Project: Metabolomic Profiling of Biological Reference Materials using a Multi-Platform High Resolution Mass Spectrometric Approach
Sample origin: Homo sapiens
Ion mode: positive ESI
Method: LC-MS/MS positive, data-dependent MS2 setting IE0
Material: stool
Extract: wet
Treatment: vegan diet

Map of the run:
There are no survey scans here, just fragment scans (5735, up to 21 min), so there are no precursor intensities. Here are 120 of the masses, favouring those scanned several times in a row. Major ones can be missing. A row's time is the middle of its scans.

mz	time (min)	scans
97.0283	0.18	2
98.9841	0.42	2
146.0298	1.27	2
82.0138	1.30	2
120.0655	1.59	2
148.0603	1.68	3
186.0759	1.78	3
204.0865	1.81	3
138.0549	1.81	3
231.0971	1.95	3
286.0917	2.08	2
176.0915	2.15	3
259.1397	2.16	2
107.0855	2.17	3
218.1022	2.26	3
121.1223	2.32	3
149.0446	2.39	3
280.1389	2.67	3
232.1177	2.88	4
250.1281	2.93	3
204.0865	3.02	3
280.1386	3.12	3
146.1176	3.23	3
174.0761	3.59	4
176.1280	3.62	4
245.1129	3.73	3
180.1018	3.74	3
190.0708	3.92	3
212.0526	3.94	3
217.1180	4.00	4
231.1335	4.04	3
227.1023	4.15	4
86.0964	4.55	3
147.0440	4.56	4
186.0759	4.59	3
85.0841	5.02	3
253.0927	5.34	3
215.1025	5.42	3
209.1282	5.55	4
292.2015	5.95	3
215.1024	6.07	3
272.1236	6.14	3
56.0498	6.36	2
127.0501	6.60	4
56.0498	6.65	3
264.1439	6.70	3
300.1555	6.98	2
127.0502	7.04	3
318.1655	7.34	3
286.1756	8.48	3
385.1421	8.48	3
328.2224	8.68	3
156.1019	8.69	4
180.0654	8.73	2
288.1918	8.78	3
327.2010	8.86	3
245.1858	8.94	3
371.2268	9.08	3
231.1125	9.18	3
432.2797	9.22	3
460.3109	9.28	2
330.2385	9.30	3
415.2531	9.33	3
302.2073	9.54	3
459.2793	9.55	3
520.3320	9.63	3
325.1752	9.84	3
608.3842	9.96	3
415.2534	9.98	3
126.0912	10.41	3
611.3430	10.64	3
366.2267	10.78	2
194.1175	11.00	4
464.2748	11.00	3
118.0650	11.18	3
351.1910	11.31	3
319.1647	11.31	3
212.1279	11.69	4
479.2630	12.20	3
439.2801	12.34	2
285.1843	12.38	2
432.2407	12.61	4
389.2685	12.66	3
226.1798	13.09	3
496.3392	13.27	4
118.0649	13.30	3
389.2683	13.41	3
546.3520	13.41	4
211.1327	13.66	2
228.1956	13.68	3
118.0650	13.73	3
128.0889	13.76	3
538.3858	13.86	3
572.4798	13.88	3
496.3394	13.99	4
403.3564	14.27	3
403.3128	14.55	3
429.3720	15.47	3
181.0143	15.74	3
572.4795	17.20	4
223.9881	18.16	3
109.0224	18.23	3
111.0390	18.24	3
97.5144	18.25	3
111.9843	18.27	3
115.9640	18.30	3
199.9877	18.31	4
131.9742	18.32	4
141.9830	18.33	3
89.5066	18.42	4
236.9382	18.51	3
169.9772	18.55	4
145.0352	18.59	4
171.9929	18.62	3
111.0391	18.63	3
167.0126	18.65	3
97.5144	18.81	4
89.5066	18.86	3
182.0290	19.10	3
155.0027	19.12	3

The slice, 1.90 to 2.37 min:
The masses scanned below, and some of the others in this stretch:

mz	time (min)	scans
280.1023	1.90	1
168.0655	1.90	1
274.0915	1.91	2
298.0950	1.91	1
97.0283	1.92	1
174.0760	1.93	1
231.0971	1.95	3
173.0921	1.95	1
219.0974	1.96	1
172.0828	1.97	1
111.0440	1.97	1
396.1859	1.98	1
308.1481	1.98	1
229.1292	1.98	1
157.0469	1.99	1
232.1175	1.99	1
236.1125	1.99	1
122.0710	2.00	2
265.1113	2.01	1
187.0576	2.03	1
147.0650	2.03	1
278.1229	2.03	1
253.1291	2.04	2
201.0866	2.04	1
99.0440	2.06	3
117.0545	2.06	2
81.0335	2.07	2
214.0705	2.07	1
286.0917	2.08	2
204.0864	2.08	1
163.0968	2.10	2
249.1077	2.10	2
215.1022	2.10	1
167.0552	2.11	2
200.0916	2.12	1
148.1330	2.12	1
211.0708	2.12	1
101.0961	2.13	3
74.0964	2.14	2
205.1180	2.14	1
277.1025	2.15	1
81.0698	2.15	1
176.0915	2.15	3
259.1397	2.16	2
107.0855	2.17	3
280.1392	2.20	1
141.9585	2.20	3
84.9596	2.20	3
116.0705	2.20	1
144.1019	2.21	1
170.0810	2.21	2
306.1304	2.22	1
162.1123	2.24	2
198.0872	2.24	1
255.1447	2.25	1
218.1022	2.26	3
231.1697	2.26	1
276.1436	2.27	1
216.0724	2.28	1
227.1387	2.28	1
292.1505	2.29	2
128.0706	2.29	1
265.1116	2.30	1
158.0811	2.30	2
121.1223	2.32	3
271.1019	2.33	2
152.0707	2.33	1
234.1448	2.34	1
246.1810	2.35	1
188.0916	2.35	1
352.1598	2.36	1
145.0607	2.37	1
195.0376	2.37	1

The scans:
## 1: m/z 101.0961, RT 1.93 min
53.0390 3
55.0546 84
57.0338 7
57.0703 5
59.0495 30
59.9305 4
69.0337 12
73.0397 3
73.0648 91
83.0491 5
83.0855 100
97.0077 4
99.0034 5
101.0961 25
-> Ion C6H13O+, likely [M+H]+ of C6H12O; structure open.
Assigned peaks: 55.0546 C4H7+ loss of C2H6O; 57.0338 C3H5O+ loss of C3H8; 57.0703 C4H9+ loss of C2H4O; 59.0495 C3H7O+ loss of C3H6; 73.0648 C4H9O+ loss of C2H4; 83.0855 C6H11+ loss of H2O; 101.0961 C6H13O+ (precursor)

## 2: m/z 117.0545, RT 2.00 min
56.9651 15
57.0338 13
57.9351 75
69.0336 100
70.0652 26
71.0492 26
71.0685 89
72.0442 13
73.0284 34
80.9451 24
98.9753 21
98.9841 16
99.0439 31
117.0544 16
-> Losses from the precursor: H2O to 99.0439, CH2O2 to 71.0492, C2H4O2 to 57.0338. Low-mass fragments fit 99.0439 C5H7O2+, 73.0284 C3H5O2+, 72.0442 C3H6NO+, 71.0492 C4H7O+, 69.0336 C4H5O+, 57.0338 C3H5O+.

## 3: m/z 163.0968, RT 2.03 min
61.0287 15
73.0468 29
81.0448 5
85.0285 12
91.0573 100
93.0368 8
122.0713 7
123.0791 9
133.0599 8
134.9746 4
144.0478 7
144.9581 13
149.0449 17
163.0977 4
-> Low-mass fragments fit 122.0713 C6H8N3+, 81.0448 C4H5N2+, 61.0287 C2H5O2+.

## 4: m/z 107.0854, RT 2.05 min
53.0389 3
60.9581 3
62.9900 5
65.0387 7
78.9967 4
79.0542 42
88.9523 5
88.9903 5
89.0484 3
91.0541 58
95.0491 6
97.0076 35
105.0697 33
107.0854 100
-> The ion is C8H11+.
Assigned peaks: 53.0389 C4H5+ loss of C4H6; 65.0387 C5H5+ loss of C3H6; 79.0542 C6H7+ loss of C2H4; 91.0541 C7H7+ loss of CH4; 107.0854 C8H11+ (precursor)
Possible structures for C8H12O [M+H-H2O]+ (probability): 2,5-dimethylcyclohexa-2,4-dien-1-ol, CC1=CC=C(C)C(O)C1 (7%); 1,5-dimethylcyclohexa-2,4-dien-1-ol, CC1=CC=CC(C)(O)C1 (6%); 1,4-dimethylcyclohexa-2,4-dien-1-ol, CC1=CCC(C)(O)C=C1 (5%); something else (82%)

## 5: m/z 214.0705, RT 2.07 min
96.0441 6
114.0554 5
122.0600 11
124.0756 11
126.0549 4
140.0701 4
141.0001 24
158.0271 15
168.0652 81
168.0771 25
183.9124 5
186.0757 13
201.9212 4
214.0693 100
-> Losses from the precursor: CO to 186.0757, CH2O2 to 168.0652. Low-mass fragments fit 168.0652 C8H10NO3+, 126.0549 C6H8NO2+, 124.0756 C7H10NO+, 122.0600 C7H8NO+, 114.0554 C5H8NO2+, 96.0441 C5H6NO+.

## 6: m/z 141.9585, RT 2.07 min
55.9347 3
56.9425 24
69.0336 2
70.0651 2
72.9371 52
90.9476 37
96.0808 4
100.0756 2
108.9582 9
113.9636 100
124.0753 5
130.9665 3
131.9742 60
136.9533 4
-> Likely inorganic or metal-containing ion.

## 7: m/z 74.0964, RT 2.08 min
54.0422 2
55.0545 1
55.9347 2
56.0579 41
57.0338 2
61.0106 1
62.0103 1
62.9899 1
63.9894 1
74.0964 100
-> The ion is C4H12N+.

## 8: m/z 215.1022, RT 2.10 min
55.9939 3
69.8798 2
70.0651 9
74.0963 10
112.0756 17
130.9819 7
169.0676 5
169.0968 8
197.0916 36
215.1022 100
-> Ion C9H15N2O4+, likely [M+H]+ of C9H14N2O4; structure open. Class: Carboxylic acids and derivatives. This scan alone may not settle the call.
Assigned peaks: 70.0651 C4H8N+; 74.0963 C4H12N+; 112.0756 C6H10NO+; 169.0968 C8H13N2O2+ loss of CH2O2; 197.0916 C9H13N2O3+ loss of H2O; 215.1022 C9H15N2O4+ (precursor)

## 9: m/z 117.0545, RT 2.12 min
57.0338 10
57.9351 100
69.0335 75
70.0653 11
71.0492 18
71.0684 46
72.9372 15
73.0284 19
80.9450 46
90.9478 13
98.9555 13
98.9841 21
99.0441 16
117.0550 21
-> Losses from the precursor: H2O to 99.0441, CH2O2 to 71.0492, C2H4O2 to 57.0338. Low-mass fragments fit 99.0441 C5H7O2+, 73.0284 C3H5O2+, 71.0492 C4H7O+, 69.0335 C4H5O+, 57.0338 C3H5O+.

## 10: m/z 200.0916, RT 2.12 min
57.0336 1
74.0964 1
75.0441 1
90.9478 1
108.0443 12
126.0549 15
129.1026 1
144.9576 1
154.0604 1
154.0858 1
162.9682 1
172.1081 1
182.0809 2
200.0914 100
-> The ion is C9H14NO4+.
Assigned peaks: 57.0336 C3H5O+; 75.0441 C3H7O2+; 108.0443 C6H6NO+ loss of C3H8O3; 126.0549 C6H8NO2+ loss of C3H6O2; 154.0858 C8H12NO2+ loss of CH2O2; 182.0809 C9H12NO3+ loss of H2O; 200.0914 C9H14NO4+ (precursor)

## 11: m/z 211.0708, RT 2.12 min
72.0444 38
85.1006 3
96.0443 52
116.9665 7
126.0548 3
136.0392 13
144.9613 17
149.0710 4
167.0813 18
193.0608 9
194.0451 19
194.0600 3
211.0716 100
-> The ion is C9H11N2O4+.
Assigned peaks: 72.0444 C3H6NO+; 96.0443 C5H6NO+; 126.0548 C6H8NO2+ loss of C3H3NO2; 136.0392 C7H6NO2+ loss of C2H5NO2; 149.0710 C8H9N2O+ loss of CH2O3; 167.0813 C8H11N2O2+ loss of CO2; 193.0608 C9H9N2O3+ loss of H2O; 194.0451 C9H8NO4+ loss of NH3; 211.0716 C9H11N2O4+ (precursor)

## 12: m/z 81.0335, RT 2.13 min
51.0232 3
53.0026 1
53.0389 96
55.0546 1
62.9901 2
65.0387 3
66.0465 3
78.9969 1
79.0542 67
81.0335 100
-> The ion is C5H5O+.
Assigned peaks: 53.0389 C4H5+ loss of CO; 81.0335 C5H5O+ (precursor)

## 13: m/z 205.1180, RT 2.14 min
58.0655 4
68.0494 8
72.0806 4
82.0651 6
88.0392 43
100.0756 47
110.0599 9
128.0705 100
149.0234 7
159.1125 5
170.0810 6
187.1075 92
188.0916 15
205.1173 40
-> The ion is C8H17N2O4+.
Assigned peaks: 58.0655 C3H8N+; 68.0494 C4H6N+; 72.0806 C4H10N+; 82.0651 C5H8N+; 88.0392 C3H6NO2+; 100.0756 C5H10NO+; 110.0599 C6H8NO+; 128.0705 C6H10NO2+ loss of C2H7NO2; 159.1125 C7H15N2O2+ loss of CH2O2; 170.0810 C8H12NO3+ loss of H2O + NH3; 187.1075 C8H15N2O3+ loss of H2O; 188.0916 C8H14NO4+ loss of NH3; 205.1173 C8H17N2O4+ (precursor)
Possible structures for C8H16N2O4 [M+H]+ (probability): CC(CC(N)=O)NC(C(=O)O)C(C)O (10%); something else (90%)

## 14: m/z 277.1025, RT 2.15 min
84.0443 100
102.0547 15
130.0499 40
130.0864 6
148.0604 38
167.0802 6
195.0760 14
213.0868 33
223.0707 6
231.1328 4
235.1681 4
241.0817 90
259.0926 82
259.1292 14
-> Ion C10H17N2O7+, likely [M+H]+ of C10H16N2O7; structure open.
Assigned peaks: 84.0443 C4H6NO+; 102.0547 C4H8NO2+; 130.0499 C5H8NO3+; 130.0864 C6H12NO2+; 148.0604 C5H10NO4+; 195.0760 C9H11N2O3+; 213.0868 C9H13N2O4+ loss of CH2O2 + H2O; 223.0707 C10H11N2O4+ loss of 3 H2O; 241.0817 C10H13N2O5+ loss of 2 H2O; 259.0926 C10H15N2O6+ loss of H2O
Possible structures for C10H16N2O7 [M+H]+ (probability): Glu-glu, NC(CCC(=O)O)C(=O)NC(CCC(=O)O)C(=O)O (19%); .gamma.-Glutamyl-L-glutamic Acid, NC(CCC(=O)NC(CCC(=O)O)C(=O)O)C(=O)O (4%); something else (77%)

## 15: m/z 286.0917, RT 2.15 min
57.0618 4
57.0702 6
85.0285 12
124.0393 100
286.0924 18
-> Ion C12H16NO7+, likely [M+H]+ of C12H15NO7; structure open.
Assigned peaks: 57.0702 C4H9+; 85.0285 C4H5O2+; 124.0393 C6H6NO2+; 286.0924 C12H16NO7+ (precursor)
Possible structures (probability): O=C(OC1OC(CO)C(O)C(O)C1O)c1cccnc1 as [M+H]+ (in silico) (9%); Buchananine, O=C(OCC1OC(O)C(O)C(O)C1O)c1cccnc1 as [M+H]+ (6%); N-Glucosylnicotinate, O=C(O)c1ccc[n+](C2OC(CO)C(O)C(O)C2O)c1 as [M]+ (6%); (2,3,4,5,6-pentahydroxycyclohexyl) pyridine-3-carboxylate, O=C(OC1C(O)C(O)C(O)C(O)C1O)c1cccnc1 as [M+H]+ (5%); O=C(OC1C(O)C(O)OC(CO)C1O)c1cccnc1 as [M+H]+ (4%); something else (70%)

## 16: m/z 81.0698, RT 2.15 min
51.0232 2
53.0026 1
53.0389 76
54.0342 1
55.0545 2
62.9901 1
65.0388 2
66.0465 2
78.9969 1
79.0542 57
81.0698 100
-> The ion is C6H9+.
Assigned peaks: 53.0389 C4H5+ loss of C2H4; 81.0698 C6H9+ (precursor)

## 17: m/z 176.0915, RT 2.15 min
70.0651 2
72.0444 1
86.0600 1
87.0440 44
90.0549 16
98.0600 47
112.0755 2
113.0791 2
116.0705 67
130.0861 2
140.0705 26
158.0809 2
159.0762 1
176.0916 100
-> Likely Spermidic acid, O=C(O)CCCNCCC(=O)O (C7H13NO4, [M+H]+).
Assigned peaks: 87.0440 C4H7O2+ (*CCCC(=O)O); 90.0549 C3H8NO2+ loss of C4H6O2; 98.0600 C5H8NO+ loss of C2H6O3; 116.0705 C5H10NO2+ loss of C2H4O2; 140.0705 C7H10NO2+ loss of 2 H2O; 176.0916 C7H14NO4+ (precursor)
Possible structures for C7H13NO4 [M+H]+ (probability): Spermidic acid, O=C(O)CCCNCCC(=O)O (71%); something else (29%)

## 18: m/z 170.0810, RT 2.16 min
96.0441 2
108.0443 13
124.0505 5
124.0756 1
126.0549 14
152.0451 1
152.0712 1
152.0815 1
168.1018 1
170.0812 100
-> The ion is C8H12NO3+.
Assigned peaks: 96.0441 C5H6NO+ loss of C3H6O2; 108.0443 C6H6NO+ loss of C2H6O2; 124.0756 C7H10NO+ loss of CH2O2; 126.0549 C6H8NO2+ loss of C2H4O; 152.0712 C8H10NO2+ loss of H2O; 170.0812 C8H12NO3+ (precursor)
Possible structures for C8H11NO3 [M+H]+ (probability): 1-(2-hydroxyethyl)-2-(hydroxymethyl)pyridin-4-one, O=c1ccn(CCO)c(CO)c1 (10%); something else (90%)

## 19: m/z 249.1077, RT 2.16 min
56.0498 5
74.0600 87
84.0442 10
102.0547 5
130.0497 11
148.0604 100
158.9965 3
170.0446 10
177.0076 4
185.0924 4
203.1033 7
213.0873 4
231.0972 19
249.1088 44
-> Tentatively Thr-Glu, CC(O)C(N)C(=O)NC(CCC(=O)O)C(=O)O or a related isomer (C9H16N2O6, [M+H]+).
Assigned peaks: 56.0498 C3H6N+; 74.0600 C3H8NO+; 84.0442 C4H6NO+; 102.0547 C4H8NO2+; 130.0497 C5H8NO3+; 148.0604 C5H10NO4+; 170.0446 C7H8NO4+; 203.1033 C8H15N2O4+ loss of CH2O2; 231.0972 C9H15N2O5+ loss of H2O; 249.1088 C9H17N2O6+ (precursor)

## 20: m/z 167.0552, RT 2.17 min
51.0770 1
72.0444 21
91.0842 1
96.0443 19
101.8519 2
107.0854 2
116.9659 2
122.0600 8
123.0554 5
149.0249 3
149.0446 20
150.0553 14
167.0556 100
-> Best ion formula, uncertain: C6H15OS2+. This scan alone may not settle the call.

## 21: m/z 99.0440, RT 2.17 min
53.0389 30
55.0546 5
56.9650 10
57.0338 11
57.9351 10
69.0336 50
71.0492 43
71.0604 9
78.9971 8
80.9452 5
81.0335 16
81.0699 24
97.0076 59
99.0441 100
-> The ion is C5H7O2+.
Assigned peaks: 53.0389 C4H5+ loss of CH2O2; 55.0546 C4H7+ loss of CO2; 57.0338 C3H5O+ loss of C2H2O; 69.0336 C4H5O+ loss of CH2O; 71.0492 C4H7O+ loss of CO; 81.0335 C5H5O+ loss of H2O; 99.0441 C5H7O2+ (precursor)
Possible structures for C5H6O2 [M+H]+ (probability): Furfuryl alcohol, OCc1ccco1 (6%); 2-oxopent-3-enal, CC=CC(=O)C=O (6%); 2H-pyran-5-one, O=C1C=CCOC1 (3%); something else (85%)

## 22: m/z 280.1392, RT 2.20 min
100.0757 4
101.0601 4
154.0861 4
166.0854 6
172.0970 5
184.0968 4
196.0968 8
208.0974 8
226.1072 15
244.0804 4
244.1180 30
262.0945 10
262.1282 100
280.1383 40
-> Ion C11H22NO7+, likely [M+H]+ of C11H21NO7; structure open.
Assigned peaks: 100.0757 C5H10NO+; 154.0861 C8H12NO2+; 166.0854 C9H12NO2+; 172.0970 C8H14NO3+; 184.0968 C9H14NO3+; 196.0968 C10H14NO3+; 208.0974 C11H14NO3+; 226.1072 C11H16NO4+ loss of 3 H2O; 244.1180 C11H18NO5+ loss of 2 H2O; 262.1282 C11H20NO6+ loss of H2O; 280.1383 C11H22NO7+ (precursor)
Possible structures for C11H21NO7 [M+H]+ (probability): CC(C)C(NCC(=O)C(O)C(O)C(O)CO)C(=O)O (10%); N-(1-Deoxy-1-fructosyl)valine, CC(C)C(NCC1(O)OC(CO)C(O)C1O)C(=O)O (8%); N-(1-deoxy-fructopyranos-1-yl)-valine betaine, CC(C)C(NCC1(O)OCC(O)C(O)C1O)C(=O)O (8%); something else (74%)

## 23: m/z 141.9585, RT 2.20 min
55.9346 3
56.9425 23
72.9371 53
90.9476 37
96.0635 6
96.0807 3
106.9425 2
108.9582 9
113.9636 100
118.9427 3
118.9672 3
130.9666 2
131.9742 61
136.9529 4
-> Likely inorganic or metal-containing ion.

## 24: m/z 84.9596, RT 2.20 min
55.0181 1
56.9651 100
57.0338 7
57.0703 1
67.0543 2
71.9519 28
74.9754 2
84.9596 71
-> Losses from the precursor: CO to 56.9651.

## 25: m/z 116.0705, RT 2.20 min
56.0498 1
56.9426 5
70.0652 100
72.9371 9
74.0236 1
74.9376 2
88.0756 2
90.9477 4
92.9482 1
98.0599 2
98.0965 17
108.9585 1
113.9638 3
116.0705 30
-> The ion is C5H10NO2+.
Assigned peaks: 70.0652 C4H8N+ loss of CH2O2; 116.0705 C5H10NO2+ (precursor)
Possible structures for C5H9NO2 [M+H]+ (probability): Proline, O=C(O)C1CCCN1 (40%); something else (60%)

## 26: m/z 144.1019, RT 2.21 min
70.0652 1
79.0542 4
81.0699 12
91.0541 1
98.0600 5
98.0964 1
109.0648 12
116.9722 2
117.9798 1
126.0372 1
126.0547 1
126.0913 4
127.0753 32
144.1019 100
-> The ion is C7H14NO2+.
Assigned peaks: 79.0542 C6H7+; 81.0699 C6H9+ loss of CH5NO2; 98.0600 C5H8NO+ loss of C2H6O; 109.0648 C7H9O+ loss of H2O + NH3; 126.0913 C7H12NO+ loss of H2O; 127.0753 C7H11O2+ loss of NH3; 144.1019 C7H14NO2+ (precursor)

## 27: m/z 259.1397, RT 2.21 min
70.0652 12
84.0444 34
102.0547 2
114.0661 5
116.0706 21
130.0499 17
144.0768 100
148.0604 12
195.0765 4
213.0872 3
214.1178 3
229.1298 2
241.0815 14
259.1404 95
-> Ion C10H19N4O4+, likely [M+H]+ of C10H18N4O4; structure open.
Assigned peaks: 70.0652 C4H8N+; 84.0444 C4H6NO+; 114.0661 C4H8N3O+; 116.0706 C5H10NO2+; 130.0499 C5H8NO3+; 144.0768 C5H10N3O2+; 148.0604 C5H10NO4+; 195.0765 C9H11N2O3+; 259.1404 C10H19N4O4+ (precursor)

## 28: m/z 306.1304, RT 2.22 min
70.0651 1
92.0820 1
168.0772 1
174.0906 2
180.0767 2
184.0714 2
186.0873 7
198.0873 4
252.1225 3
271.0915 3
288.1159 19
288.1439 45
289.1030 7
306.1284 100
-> Best ion formula, uncertain: C11H20N3O7+. This scan alone may not settle the call.

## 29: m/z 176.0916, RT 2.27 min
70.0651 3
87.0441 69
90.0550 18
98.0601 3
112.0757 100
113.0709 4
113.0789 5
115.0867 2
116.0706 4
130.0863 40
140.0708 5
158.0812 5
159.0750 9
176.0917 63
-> Level 2: C7H13NO4 | [M+H]+ | CC(NCCCC(=O)O)C(=O)O.
Assigned peaks: 87.0441 C4H7O2+ (*CCCC(=O)O); 90.0550 C3H8NO2+ loss of C4H6O2; 112.0757 C6H10NO+ loss of CH2O2 + H2O; 130.0863 C6H12NO2+ loss of CH2O2; 140.0708 C7H10NO2+ loss of 2 H2O; 158.0812 C7H12NO3+ loss of H2O; 176.0917 C7H14NO4+ (precursor)

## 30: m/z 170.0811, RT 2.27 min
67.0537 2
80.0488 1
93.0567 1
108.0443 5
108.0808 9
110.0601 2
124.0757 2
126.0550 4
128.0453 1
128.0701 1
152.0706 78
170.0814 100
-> The ion is C8H12NO3+. This scan alone may not settle the call.
Assigned peaks: 108.0443 C6H6NO+ loss of C2H6O2; 108.0808 C7H10N+ loss of CH2O3; 126.0550 C6H8NO2+ loss of C2H4O; 152.0706 C8H10NO2+ loss of H2O; 170.0814 C8H12NO3+ (precursor)

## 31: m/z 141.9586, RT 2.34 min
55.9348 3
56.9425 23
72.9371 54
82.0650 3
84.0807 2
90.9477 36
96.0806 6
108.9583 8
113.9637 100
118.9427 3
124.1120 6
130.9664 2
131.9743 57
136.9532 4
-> Likely inorganic or metal-containing ion.

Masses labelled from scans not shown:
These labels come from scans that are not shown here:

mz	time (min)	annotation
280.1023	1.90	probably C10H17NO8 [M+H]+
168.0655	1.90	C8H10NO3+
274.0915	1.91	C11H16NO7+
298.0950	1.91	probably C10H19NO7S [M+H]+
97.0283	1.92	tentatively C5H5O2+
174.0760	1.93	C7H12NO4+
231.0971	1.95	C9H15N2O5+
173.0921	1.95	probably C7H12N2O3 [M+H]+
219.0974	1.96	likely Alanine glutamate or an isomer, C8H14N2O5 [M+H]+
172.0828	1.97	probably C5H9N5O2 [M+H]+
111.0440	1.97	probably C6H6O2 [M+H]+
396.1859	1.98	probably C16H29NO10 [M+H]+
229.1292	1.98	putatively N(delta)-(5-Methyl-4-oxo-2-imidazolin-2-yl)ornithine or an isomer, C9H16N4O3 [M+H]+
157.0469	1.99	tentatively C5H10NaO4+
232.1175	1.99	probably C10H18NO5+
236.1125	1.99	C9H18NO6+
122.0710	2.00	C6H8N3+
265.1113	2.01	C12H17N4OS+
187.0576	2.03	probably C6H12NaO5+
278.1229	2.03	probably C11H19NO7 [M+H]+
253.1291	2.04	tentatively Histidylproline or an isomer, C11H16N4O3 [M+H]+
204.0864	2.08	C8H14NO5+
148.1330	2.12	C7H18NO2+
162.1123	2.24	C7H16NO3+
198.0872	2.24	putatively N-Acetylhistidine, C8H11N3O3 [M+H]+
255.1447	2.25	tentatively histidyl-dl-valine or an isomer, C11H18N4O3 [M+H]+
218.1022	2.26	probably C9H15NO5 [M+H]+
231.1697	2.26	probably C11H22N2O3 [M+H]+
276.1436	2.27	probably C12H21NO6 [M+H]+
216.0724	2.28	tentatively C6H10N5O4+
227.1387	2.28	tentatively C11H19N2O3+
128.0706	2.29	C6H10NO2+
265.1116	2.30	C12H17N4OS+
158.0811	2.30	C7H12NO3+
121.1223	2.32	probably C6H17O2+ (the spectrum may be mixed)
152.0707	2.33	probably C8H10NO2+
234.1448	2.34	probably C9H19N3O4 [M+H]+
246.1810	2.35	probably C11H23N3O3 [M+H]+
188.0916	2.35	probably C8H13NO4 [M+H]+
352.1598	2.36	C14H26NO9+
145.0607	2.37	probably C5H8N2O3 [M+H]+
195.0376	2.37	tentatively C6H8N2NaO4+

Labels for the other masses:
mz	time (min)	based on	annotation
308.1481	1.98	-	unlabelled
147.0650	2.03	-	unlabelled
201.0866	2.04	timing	probably [M+H-H2O]+ of the molecule that gives 219.0974 (likely Alanine glutamate or an isomer)
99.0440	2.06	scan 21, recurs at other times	C5H7O2+ (perhaps background, or a peak's tail)
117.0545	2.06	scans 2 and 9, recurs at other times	unlabelled (perhaps background, or a peak's tail)
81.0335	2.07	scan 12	C5H5O+
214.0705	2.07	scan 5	unlabelled
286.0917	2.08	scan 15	probably C12H15NO7 [M+H]+
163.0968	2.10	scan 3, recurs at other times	unlabelled (perhaps background, or a peak's tail)
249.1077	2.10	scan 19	tentatively Thr-Glu or an isomer, C9H16N2O6 [M+H]+
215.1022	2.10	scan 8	probably C9H14N2O4 [M+H]+
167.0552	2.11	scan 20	tentatively C6H15OS2+
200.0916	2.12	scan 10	C9H14NO4+
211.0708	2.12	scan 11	C9H11N2O4+
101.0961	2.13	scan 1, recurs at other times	probably C6H12O [M+H]+ (perhaps background, or a peak's tail)
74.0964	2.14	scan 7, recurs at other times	probably C4H12N+ (perhaps background, or a peak's tail)
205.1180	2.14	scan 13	C8H17N2O4+
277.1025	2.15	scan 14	probably C10H16N2O7 [M+H]+
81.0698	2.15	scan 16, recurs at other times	C6H9+ (perhaps background, or a peak's tail)
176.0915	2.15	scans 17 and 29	likely Spermidic acid, C7H13NO4 [M+H]+
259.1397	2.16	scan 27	probably C10H18N4O4 [M+H]+
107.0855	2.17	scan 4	C8H11+
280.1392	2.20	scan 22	probably C11H21NO7 [M+H]+
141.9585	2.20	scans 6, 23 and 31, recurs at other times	probably an inorganic or metal-containing ion (perhaps background, or a peak's tail)
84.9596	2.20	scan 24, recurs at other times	unlabelled (perhaps background, or a peak's tail)
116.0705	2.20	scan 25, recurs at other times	C5H10NO2+ (perhaps background, or a peak's tail)
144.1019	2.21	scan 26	C7H14NO2+
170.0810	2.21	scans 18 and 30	C8H12NO3+
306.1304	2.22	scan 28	tentatively C11H20N3O7+
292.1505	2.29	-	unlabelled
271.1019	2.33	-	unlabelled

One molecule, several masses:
- At 1.96 min, 2 masses probably come from one molecule, likely Alanine glutamate or an isomer (C8H14N2O5): 219.0974 [M+H]+ and 201.0866 [M+H-H2O]+.